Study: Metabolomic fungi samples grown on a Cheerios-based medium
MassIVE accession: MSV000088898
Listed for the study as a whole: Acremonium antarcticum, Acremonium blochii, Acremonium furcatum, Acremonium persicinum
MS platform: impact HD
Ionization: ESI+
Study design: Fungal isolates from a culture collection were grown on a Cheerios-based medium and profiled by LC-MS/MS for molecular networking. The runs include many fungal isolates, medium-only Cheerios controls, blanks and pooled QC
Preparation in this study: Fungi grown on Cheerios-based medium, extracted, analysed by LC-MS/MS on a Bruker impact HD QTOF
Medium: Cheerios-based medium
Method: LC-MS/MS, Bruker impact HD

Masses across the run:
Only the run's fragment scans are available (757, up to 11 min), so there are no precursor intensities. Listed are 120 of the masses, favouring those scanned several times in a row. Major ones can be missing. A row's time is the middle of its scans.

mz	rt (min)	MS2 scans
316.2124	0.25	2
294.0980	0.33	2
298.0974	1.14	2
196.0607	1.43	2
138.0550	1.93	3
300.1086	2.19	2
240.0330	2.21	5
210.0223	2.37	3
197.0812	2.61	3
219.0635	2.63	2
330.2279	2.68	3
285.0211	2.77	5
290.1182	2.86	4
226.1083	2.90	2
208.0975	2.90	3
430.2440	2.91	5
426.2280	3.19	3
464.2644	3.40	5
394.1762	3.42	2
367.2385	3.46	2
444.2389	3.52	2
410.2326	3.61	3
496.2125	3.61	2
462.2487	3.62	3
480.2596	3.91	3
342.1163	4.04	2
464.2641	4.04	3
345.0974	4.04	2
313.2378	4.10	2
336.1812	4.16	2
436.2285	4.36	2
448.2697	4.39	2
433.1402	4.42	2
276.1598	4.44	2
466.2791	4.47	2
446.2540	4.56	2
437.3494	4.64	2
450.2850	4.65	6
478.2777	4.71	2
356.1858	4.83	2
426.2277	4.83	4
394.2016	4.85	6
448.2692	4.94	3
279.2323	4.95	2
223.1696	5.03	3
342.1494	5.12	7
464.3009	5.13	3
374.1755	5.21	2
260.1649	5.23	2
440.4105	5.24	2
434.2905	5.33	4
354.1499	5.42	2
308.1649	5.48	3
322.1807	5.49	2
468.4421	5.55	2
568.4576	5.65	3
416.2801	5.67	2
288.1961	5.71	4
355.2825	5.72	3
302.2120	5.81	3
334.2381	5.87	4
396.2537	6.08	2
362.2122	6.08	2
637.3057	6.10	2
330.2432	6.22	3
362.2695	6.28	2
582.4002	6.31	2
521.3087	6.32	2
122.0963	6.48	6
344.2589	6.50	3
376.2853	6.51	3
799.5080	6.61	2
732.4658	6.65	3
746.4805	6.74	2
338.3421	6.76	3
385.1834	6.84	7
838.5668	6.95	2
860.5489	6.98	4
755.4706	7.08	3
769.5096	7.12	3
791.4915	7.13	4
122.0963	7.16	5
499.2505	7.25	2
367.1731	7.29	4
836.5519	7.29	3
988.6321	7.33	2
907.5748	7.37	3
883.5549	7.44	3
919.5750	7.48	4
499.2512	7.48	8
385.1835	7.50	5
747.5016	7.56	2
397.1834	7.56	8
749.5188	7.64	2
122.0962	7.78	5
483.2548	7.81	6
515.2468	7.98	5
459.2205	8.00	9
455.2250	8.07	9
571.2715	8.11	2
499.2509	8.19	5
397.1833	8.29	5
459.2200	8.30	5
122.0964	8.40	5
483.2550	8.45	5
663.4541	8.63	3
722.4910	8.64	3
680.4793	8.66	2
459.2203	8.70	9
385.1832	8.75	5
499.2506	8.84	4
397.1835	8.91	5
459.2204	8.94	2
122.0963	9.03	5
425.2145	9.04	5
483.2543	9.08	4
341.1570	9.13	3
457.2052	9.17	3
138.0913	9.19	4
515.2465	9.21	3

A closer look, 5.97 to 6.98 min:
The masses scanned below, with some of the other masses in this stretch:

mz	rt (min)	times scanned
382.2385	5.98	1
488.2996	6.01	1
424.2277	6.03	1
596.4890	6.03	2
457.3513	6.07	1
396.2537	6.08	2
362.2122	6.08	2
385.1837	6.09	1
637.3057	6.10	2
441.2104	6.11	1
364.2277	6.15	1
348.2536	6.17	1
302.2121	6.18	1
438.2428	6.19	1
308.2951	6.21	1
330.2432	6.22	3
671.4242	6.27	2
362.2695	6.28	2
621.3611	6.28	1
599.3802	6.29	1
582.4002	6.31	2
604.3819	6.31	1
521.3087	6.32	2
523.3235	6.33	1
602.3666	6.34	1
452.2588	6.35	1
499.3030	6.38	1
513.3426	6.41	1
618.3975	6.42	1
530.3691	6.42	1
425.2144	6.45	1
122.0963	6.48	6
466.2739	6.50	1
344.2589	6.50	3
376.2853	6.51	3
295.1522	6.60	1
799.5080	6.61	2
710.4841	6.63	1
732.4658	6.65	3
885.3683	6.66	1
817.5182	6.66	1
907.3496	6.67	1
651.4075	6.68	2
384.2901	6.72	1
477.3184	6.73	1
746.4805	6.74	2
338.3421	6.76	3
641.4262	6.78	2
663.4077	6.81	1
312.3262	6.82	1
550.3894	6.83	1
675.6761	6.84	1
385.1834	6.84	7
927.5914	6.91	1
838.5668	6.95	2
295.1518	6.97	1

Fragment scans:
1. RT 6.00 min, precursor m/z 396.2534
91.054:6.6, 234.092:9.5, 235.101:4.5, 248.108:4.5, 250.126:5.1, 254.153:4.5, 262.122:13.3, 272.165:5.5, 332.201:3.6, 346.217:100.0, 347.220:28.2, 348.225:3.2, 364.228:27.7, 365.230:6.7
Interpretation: C25H34NO3+; most likely C25H33NO3 as [M+H]+. No structure assigned. Confidence 0.95.
Peak formulas, by exact mass:
91.054 C7H7+
254.153 C17H20NO+ (loss of C8H14O2)
272.165 C17H22NO2+ (loss of C8H12O)
346.217 C24H28NO+
364.228 C24H30NO2+ (loss of CH4O)

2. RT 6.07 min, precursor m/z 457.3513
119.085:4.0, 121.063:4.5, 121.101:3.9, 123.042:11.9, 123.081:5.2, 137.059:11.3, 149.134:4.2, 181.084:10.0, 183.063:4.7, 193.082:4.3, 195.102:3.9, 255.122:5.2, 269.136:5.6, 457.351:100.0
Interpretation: Fragments with one fitting formula: 121.101 C9H13+, 119.085 C9H11+.

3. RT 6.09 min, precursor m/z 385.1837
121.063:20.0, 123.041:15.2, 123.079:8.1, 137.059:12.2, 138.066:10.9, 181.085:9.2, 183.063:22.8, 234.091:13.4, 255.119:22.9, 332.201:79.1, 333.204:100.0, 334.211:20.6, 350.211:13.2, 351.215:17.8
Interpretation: Fragments with one fitting formula: 138.066 C6H8N3O+.

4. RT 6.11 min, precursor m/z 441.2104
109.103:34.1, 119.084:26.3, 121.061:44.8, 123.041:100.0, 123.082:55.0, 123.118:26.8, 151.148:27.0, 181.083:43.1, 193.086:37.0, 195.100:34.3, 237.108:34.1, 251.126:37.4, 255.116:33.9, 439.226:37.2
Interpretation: C20H34NaO9+; most likely C20H34O9 as [M+Na]+. No structure assigned. This scan alone may not settle the call. Confidence 0.81.
Peak formulas, by exact mass:
151.148 C11H19+
181.083 C8H14NaO3+
193.086 C11H13O3+
195.100 C9H16NaO3+
251.126 C12H20NaO4+ (loss of C8H14O5)

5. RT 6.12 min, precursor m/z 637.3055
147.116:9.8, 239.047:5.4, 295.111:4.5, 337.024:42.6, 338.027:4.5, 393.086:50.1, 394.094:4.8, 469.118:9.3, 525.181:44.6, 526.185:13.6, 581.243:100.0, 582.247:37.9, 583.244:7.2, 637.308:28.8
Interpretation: Best ion formula, uncertain: C33H51O8P2+. Confidence 0.58.
Ranked candidates for C33H50O8P2 [M+H]+:
CC(C)(C)c1ccc(OP2(=O)OCC3(CO2)COP(=O)(Oc2ccc(C(C)(C)C)cc2C(C)(C)C)OC3)c(C(C)(C)C)c1 0.47
something else 0.53
Peak formulas, by exact mass:
147.116 C11H15+
239.047 C11H12O4P+
337.024 C11H15O8P2+
393.086 C15H23O8P2+
469.118 C21H27O8P2+ (loss of C12H24)
525.181 C25H35O8P2+ (loss of C8H16)
581.243 C29H43O8P2+ (loss of C4H8)
637.308 C33H51O8P2+ precursor

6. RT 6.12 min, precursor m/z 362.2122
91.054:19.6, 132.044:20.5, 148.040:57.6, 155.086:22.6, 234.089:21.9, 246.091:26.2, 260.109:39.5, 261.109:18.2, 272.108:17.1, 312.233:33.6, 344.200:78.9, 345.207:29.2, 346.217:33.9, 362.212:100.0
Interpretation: C24H28NO2+; most likely C24H27NO2 as [M+H]+. No structure assigned. Confidence 0.79.
Peak formulas, by exact mass:
91.054 C7H7+
132.044 C8H6NO+
148.040 C8H6NO2+
155.086 C12H11+
246.091 C17H12NO+ (loss of C7H16O)
344.200 C24H26NO+ (loss of H2O)
362.212 C24H28NO2+ precursor

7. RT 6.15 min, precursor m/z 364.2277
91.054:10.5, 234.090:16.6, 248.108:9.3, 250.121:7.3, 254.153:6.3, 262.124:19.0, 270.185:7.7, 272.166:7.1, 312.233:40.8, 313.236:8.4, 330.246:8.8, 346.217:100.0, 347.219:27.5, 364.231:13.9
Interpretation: C24H30NO2+; most likely C24H29NO2 as [M+H]+. No structure assigned. Confidence 0.77.
Peak formulas, by exact mass:
91.054 C7H7+
248.108 C17H14NO+ (loss of C7H16O)
254.153 C17H20NO+ (loss of C7H10O)
262.124 C18H16NO+ (loss of C6H14O)
270.185 C18H24NO+ (loss of C6H6O)
272.166 C17H22NO2+ (loss of C7H8)
346.217 C24H28NO+ (loss of H2O)
364.231 C24H30NO2+ precursor

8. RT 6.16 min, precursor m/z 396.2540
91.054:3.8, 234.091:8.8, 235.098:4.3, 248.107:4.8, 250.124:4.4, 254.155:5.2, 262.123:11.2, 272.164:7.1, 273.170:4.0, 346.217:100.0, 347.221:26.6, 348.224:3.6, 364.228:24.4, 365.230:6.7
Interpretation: C25H34NO3+; most likely C25H33NO3 as [M+H]+. No structure assigned. Confidence 0.96.
Peak formulas, by exact mass:
250.124 C17H16NO+ (loss of C8H18O2)
254.155 C17H20NO+ (loss of C8H14O2)
272.164 C17H22NO2+ (loss of C8H12O)
346.217 C24H28NO+
364.228 C24H30NO2+ (loss of CH4O)

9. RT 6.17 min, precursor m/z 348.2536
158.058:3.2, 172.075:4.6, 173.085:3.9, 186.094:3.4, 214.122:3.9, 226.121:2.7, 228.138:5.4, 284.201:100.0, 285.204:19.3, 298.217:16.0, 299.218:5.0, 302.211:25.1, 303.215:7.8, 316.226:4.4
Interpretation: Composition C21H34NO3+; not identified further. Confidence 0.96.
Peak formulas, by exact mass:
172.075 C11H10NO+
284.201 C19H26NO+
298.217 C20H28NO+
302.211 C19H28NO2+ (loss of C2H6O)
316.226 C20H30NO2+ (loss of CH4O)

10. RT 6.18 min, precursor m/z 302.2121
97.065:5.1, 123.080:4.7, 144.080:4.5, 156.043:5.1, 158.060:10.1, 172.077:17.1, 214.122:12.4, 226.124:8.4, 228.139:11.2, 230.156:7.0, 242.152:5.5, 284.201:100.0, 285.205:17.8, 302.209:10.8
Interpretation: Composition C19H28NO2+; not identified further. Confidence 1.00.
Peak formulas, by exact mass:
97.065 C6H9O+
144.080 C10H10N+ (loss of C9H18O2)
158.060 C10H8NO+ (loss of C9H20O)
172.077 C11H10NO+ (loss of C8H18O)
214.122 C14H16NO+ (loss of C5H12O)
228.139 C15H18NO+ (loss of C4H10O)
284.201 C19H26NO+ (loss of H2O)
302.209 C19H28NO2+ precursor

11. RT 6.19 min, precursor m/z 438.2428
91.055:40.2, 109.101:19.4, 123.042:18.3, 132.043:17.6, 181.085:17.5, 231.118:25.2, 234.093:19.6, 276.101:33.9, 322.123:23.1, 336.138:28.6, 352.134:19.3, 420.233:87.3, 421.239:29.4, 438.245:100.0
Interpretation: Best ion formula, uncertain: C30H32NO2+. Confidence 0.71.
Peak formulas, by exact mass:
91.055 C7H7+
109.101 C8H13+
276.101 C18H14NO2+ (loss of C12H18)
322.123 C23H16NO+ (loss of C7H16O)
336.138 C24H18NO+ (loss of C6H14O)
352.134 C24H18NO2+ (loss of C6H14)
420.233 C30H30NO+ (loss of H2O)
438.245 C30H32NO2+ precursor

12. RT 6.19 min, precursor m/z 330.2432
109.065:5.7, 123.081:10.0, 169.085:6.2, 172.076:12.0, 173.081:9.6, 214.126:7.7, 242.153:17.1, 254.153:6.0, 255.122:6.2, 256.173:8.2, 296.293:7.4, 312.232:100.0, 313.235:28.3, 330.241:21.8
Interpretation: Composition C21H32NO2+; not identified further. Confidence 0.99.
Peak formulas, by exact mass:
109.065 C7H9O+
172.076 C11H10NO+ (loss of C10H22O)
312.232 C21H30NO+ (loss of H2O)
330.241 C21H32NO2+ precursor

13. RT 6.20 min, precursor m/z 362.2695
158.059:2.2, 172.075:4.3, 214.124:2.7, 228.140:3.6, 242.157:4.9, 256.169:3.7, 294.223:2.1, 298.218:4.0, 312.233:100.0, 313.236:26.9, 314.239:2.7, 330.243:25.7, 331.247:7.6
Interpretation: C22H36NO3+; most likely C22H35NO3 as [M+H]+. No structure assigned. Confidence 0.73.
Peak formulas, by exact mass:
298.218 C20H28NO+
312.233 C21H30NO+
330.243 C21H32NO2+ (loss of CH4O)

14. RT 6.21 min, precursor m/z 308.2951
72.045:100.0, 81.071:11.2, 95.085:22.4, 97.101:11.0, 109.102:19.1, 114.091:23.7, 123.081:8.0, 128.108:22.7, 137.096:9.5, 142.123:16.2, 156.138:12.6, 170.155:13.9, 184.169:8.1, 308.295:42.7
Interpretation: Composition C20H38NO+; not identified further. This scan alone may not settle the call.

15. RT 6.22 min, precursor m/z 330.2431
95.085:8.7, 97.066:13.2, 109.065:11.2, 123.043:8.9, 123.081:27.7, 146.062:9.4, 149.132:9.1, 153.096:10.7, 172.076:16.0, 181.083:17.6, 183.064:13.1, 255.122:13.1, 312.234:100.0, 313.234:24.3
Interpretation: Composition C21H32NO2+; not identified further. Confidence 0.95.
Peak formulas, by exact mass:
95.085 C7H11+
109.065 C7H9O+
149.132 C11H17+ (loss of C10H15NO2)
172.076 C11H10NO+ (loss of C10H22O)
312.234 C21H30NO+ (loss of H2O)

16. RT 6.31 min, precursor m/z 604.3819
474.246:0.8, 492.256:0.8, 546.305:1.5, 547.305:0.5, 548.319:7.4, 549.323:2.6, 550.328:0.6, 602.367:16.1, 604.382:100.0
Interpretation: Precursor loses C4H8 to 548.319. Ranked ion formulas (unconfirmed): C38H54NO3S+, score 0.55; C32H55NNaO8+, score 0.41. If right, neutral C38H53NO3S, [M+H]+. If C38H54NO3S+: assigned ions: 548.319 C34H46NO3S+, 546.305 C34H44NO3S+, 492.256 C30H38NO3S+, 474.246 C30H36NO2S+.

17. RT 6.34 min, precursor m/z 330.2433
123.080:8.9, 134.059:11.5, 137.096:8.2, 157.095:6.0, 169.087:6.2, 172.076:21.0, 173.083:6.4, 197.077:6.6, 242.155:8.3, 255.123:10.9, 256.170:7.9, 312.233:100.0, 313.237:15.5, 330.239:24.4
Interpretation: Composition C21H32NO2+; not identified further. Confidence 0.99.
Peak formulas, by exact mass:
134.059 C8H8NO+ (loss of C13H24O)
137.096 C9H13O+ (loss of C12H19NO)
172.076 C11H10NO+ (loss of C10H22O)
242.155 C16H20NO+ (loss of C5H12O)
256.170 C17H22NO+ (loss of C4H10O)
312.233 C21H30NO+ (loss of H2O)

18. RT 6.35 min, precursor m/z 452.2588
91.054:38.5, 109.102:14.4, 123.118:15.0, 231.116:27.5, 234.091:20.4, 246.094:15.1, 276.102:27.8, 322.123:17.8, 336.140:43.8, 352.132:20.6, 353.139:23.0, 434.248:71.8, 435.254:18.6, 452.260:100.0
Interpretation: Precursor loses H2O to 434.248. Fragments with one fitting formula: 109.102 C8H13+, 91.054 C7H7+.

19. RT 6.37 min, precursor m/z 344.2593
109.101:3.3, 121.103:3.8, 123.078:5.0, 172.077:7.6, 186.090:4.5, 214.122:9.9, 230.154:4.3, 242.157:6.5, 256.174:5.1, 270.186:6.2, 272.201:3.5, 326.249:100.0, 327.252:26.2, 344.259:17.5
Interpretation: C22H34NO2+; most likely C22H33NO2 as [M+H]+. No structure assigned. Confidence 0.91.
Peak formulas, by exact mass:
172.077 C11H10NO+ (loss of C11H24O)
214.122 C14H16NO+ (loss of C8H18O)
230.154 C15H20NO+ (loss of C7H14O)
270.186 C18H24NO+ (loss of C4H10O)
326.249 C22H32NO+ (loss of H2O)
344.259 C22H34NO2+ precursor

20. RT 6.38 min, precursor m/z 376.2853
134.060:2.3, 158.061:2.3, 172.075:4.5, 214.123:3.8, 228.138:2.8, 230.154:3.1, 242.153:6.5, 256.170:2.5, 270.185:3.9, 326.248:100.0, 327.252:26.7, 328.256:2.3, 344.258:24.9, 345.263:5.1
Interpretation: C23H38NO3+; most likely C23H37NO3 as [M+H]+. No structure assigned. Confidence 0.98.
Peak formulas, by exact mass:
326.248 C22H32NO+
344.258 C22H34NO2+ (loss of CH4O)

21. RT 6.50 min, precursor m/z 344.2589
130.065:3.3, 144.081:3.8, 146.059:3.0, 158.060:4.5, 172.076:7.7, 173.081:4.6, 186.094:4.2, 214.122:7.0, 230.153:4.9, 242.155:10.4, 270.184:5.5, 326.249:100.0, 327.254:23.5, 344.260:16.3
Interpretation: Best ion formula, uncertain: C22H34NO2+. This scan alone may not settle the call. Confidence 0.81.
Peak formulas, by exact mass:
158.060 C10H8NO+ (loss of C12H26O)
172.076 C11H10NO+ (loss of C11H24O)
242.155 C16H20NO+ (loss of C6H14O)
326.249 C22H32NO+ (loss of H2O)
344.260 C22H34NO2+ precursor

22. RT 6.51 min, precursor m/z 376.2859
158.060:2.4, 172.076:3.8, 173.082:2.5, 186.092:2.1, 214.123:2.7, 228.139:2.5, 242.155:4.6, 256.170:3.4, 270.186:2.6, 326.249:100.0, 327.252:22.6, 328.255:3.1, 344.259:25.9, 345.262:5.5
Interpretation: C23H38NO3+; most likely C23H37NO3 as [M+H]+. No structure assigned. Confidence 0.98.
Peak formulas, by exact mass:
326.249 C22H32NO+
344.259 C22H34NO2+ (loss of CH4O)

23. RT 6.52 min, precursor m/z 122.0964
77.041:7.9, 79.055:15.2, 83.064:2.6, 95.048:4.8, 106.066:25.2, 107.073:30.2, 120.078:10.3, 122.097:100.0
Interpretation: C8H12N+; most likely C8H11N as [M+H]+. No structure assigned. Confidence 0.98. Class: Pyridines and derivatives.
Ranked candidates for C8H11N [M+H]+:
2,4,6-Trimethylpyridine, Cc1cc(C)nc(C)c1 0.38
2,3,6-trimethylpyridine, Cc1ccc(C)c(C)n1 0.04
something else 0.58
Peak formulas, by exact mass:
79.055 C6H7+ (loss of C2H5N)
106.066 C7H8N+ (loss of CH4)
107.073 C7H9N+•
122.097 C8H12N+ precursor

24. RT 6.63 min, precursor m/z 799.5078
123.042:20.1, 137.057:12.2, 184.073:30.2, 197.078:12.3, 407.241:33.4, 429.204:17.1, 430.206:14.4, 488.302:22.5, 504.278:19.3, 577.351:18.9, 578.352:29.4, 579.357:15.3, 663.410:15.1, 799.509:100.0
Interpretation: Unknown.

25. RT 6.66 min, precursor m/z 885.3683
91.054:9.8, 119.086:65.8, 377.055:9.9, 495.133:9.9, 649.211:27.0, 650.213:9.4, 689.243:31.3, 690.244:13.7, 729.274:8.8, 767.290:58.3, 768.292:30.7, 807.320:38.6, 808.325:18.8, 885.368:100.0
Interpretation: [M+H]+ of C53H58O8P2; best candidate, uncertain: CC(C)(c1ccccc1)c1ccc(OP2(=O)OCC3(CO2)COP(=O)(Oc2ccc(C(C)(C)c4ccccc4)cc2C(C)(C)c2ccccc2)OC3)c(C(C)(C)c2ccccc2)c1. Confidence 0.55.
Ranked candidates for C53H58O8P2 [M+H]+:
CC(C)(c1ccccc1)c1ccc(OP2(=O)OCC3(CO2)COP(=O)(Oc2ccc(C(C)(C)c4ccccc4)cc2C(C)(C)c2ccccc2)OC3)c(C(C)(C)c2ccccc2)c1 0.55
something else 0.45
Peak formulas, by exact mass:
91.054 C7H7+
119.086 C9H11+
377.055 C14H19O8P2+
495.133 C23H29O8P2+
729.274 C41H47O8P2+ (loss of C12H12)
768.292 C51H46O3P2+•
807.320 C47H53O8P2+ (loss of C6H6)
885.368 C53H59O8P2+ precursor

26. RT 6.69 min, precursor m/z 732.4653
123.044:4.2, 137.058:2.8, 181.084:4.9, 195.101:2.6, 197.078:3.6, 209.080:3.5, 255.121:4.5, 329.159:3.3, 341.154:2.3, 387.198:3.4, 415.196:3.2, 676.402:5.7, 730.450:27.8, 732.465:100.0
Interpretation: Precursor loses C4H8 to 676.402.

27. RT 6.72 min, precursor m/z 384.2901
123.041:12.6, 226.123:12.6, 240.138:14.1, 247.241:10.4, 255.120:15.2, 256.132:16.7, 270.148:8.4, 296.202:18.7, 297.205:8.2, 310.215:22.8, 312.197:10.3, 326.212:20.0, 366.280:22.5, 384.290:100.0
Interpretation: Precursor loses H2O to 366.280. Ranked ion formulas (unconfirmed): C25H38NO2+, score 0.91. If right, neutral C25H37NO2, [M+H]+. If C25H38NO2+: peaks explained: 366.280 C25H36NO+, 326.212 C21H28NO2+, 312.197 C20H26NO2+, 310.215 C21H28NO+, 296.202 C20H26NO+, 270.148 C17H20NO2+, 240.138 C16H18NO+, 226.123 C15H16NO+.

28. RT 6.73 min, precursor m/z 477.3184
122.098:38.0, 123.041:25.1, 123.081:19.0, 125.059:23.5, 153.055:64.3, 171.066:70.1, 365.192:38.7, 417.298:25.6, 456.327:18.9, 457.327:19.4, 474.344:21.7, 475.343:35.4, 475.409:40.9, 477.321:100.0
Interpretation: C26H46NaO6+; most likely C26H46O6 as [M+Na]+. No structure assigned. This scan alone may not settle the call. Confidence 0.83.
Peak formulas, by exact mass:
125.059 C7H9O2+
153.055 C8H9O3+
171.066 C8H11O4+
417.298 C24H42NaO4+ (loss of C2H4O2)
477.321 C26H46NaO6+ precursor

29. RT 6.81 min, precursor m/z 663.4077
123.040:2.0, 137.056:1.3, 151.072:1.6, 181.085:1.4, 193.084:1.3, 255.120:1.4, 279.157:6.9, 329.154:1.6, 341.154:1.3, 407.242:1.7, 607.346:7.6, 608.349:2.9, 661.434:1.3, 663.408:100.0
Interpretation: C35H60NaO10+; most likely C35H60O10 as [M+Na]+. No structure assigned. Confidence 0.75.
Peak formulas, by exact mass:
151.072 C7H12NaO2+
193.084 C9H14NaO3+
255.120 C11H20NaO5+
279.157 C14H24NaO4+
329.154 C23H21O2+
341.154 C24H21O2+
607.346 C31H52NaO10+ (loss of C4H8)
663.408 C35H60NaO10+ precursor

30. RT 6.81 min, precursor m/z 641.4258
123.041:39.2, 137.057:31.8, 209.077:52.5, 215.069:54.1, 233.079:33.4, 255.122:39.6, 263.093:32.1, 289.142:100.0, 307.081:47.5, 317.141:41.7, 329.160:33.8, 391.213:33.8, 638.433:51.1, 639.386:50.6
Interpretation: Elutes with scan 29, and the two masses fit one molecule, C35H60O10, as [M+Na]+ there and [M+H]+ here. The ion is then C35H61O10+.

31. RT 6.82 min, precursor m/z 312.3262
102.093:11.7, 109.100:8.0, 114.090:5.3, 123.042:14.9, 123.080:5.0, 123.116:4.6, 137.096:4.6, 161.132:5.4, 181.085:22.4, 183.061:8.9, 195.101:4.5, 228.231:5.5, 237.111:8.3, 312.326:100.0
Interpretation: Best ion formula, uncertain: C20H42NO+. This spectrum alone may not be enough to confirm it.

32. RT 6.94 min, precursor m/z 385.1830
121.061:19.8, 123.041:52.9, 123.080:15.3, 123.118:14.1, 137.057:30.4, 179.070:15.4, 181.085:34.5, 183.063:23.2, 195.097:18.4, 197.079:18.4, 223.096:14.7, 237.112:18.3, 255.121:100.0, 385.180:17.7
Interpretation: Not annotated.

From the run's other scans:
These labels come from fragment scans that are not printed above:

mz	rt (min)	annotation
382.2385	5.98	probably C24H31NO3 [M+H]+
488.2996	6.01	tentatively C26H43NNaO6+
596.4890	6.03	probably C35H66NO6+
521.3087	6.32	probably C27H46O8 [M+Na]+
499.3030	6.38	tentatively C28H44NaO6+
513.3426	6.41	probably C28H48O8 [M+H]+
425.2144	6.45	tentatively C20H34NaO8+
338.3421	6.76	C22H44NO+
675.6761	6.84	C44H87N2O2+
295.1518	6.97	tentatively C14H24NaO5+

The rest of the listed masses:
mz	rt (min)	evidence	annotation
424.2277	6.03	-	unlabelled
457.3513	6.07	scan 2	unlabelled
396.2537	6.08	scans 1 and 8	probably C25H33NO3 [M+H]+
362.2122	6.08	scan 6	probably C24H27NO2 [M+H]+
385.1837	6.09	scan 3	unlabelled
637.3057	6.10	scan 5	tentatively C33H51O8P2+
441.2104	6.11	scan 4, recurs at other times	probably C20H34O9 [M+Na]+ (perhaps background, or a peak's tail)
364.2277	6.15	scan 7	probably C24H29NO2 [M+H]+
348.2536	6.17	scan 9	C21H34NO3+
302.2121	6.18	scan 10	C19H28NO2+
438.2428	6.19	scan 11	tentatively C30H32NO2+
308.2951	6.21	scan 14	probably C20H38NO+
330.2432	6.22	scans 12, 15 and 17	C21H32NO2+
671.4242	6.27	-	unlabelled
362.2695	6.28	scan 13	probably C22H35NO3 [M+H]+
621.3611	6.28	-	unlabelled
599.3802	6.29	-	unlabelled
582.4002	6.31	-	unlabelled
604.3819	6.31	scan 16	unlabelled
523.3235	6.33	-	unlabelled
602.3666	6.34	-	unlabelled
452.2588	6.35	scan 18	unlabelled
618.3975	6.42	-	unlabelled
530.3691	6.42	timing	probably [M+NH4]+ of the molecule that gives 513.3426 (C28H48O8)
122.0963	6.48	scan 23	probably C8H11N [M+H]+
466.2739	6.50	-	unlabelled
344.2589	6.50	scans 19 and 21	probably C22H33NO2 [M+H]+
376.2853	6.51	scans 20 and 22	probably C23H37NO3 [M+H]+
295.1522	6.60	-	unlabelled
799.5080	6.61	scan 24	unlabelled
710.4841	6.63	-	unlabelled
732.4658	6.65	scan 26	unlabelled
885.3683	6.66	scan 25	tentatively CC(C)(c1ccccc1)c1ccc(OP2(=O)OCC3(CO2)COP(=O)(Oc2ccc(C(C)(C)c4ccccc4)cc2C(C)(C)c2ccccc2)OC3)c(C(C)(C)c2ccccc2)c1, C53H58O8P2 [M+H]+, usually a lab contaminant
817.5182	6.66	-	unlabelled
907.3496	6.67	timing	probably [M+Na]+ of the molecule that gives 885.3683 (C53H58O8P2), usually a lab contaminant
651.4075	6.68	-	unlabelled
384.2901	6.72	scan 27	unlabelled
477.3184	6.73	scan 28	probably C26H46O6 [M+Na]+
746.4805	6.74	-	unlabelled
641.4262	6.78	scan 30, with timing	probably [M+H]+ of the molecule that gives 663.4077 (C35H60O10)
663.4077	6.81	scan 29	probably C35H60O10 [M+Na]+
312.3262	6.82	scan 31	tentatively C20H42NO+
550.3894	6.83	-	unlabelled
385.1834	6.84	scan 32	unlabelled
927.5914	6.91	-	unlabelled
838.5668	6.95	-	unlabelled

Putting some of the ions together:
- At 6.41 min, 2 masses probably come from one molecule, C28H48O8: 513.3426 [M+H]+ and 530.3691 [M+NH4]+.
- At 6.66 min, 2 masses probably come from one molecule, tentatively CC(C)(c1ccccc1)c1ccc(OP2(=O)OCC3(CO2)COP(=O)(Oc2ccc(C(C)(C)c4ccccc4)cc2C(C)(C)c2ccccc2)OC3)c(C(C)(C)c2ccccc2)c1 (C53H58O8P2), usually a lab contaminant: 885.3683 [M+H]+ and 907.3496 [M+Na]+.
- At 6.81 min, 2 masses probably come from one molecule, C35H60O10: 663.4077 [M+Na]+ and 641.4262 [M+H]+.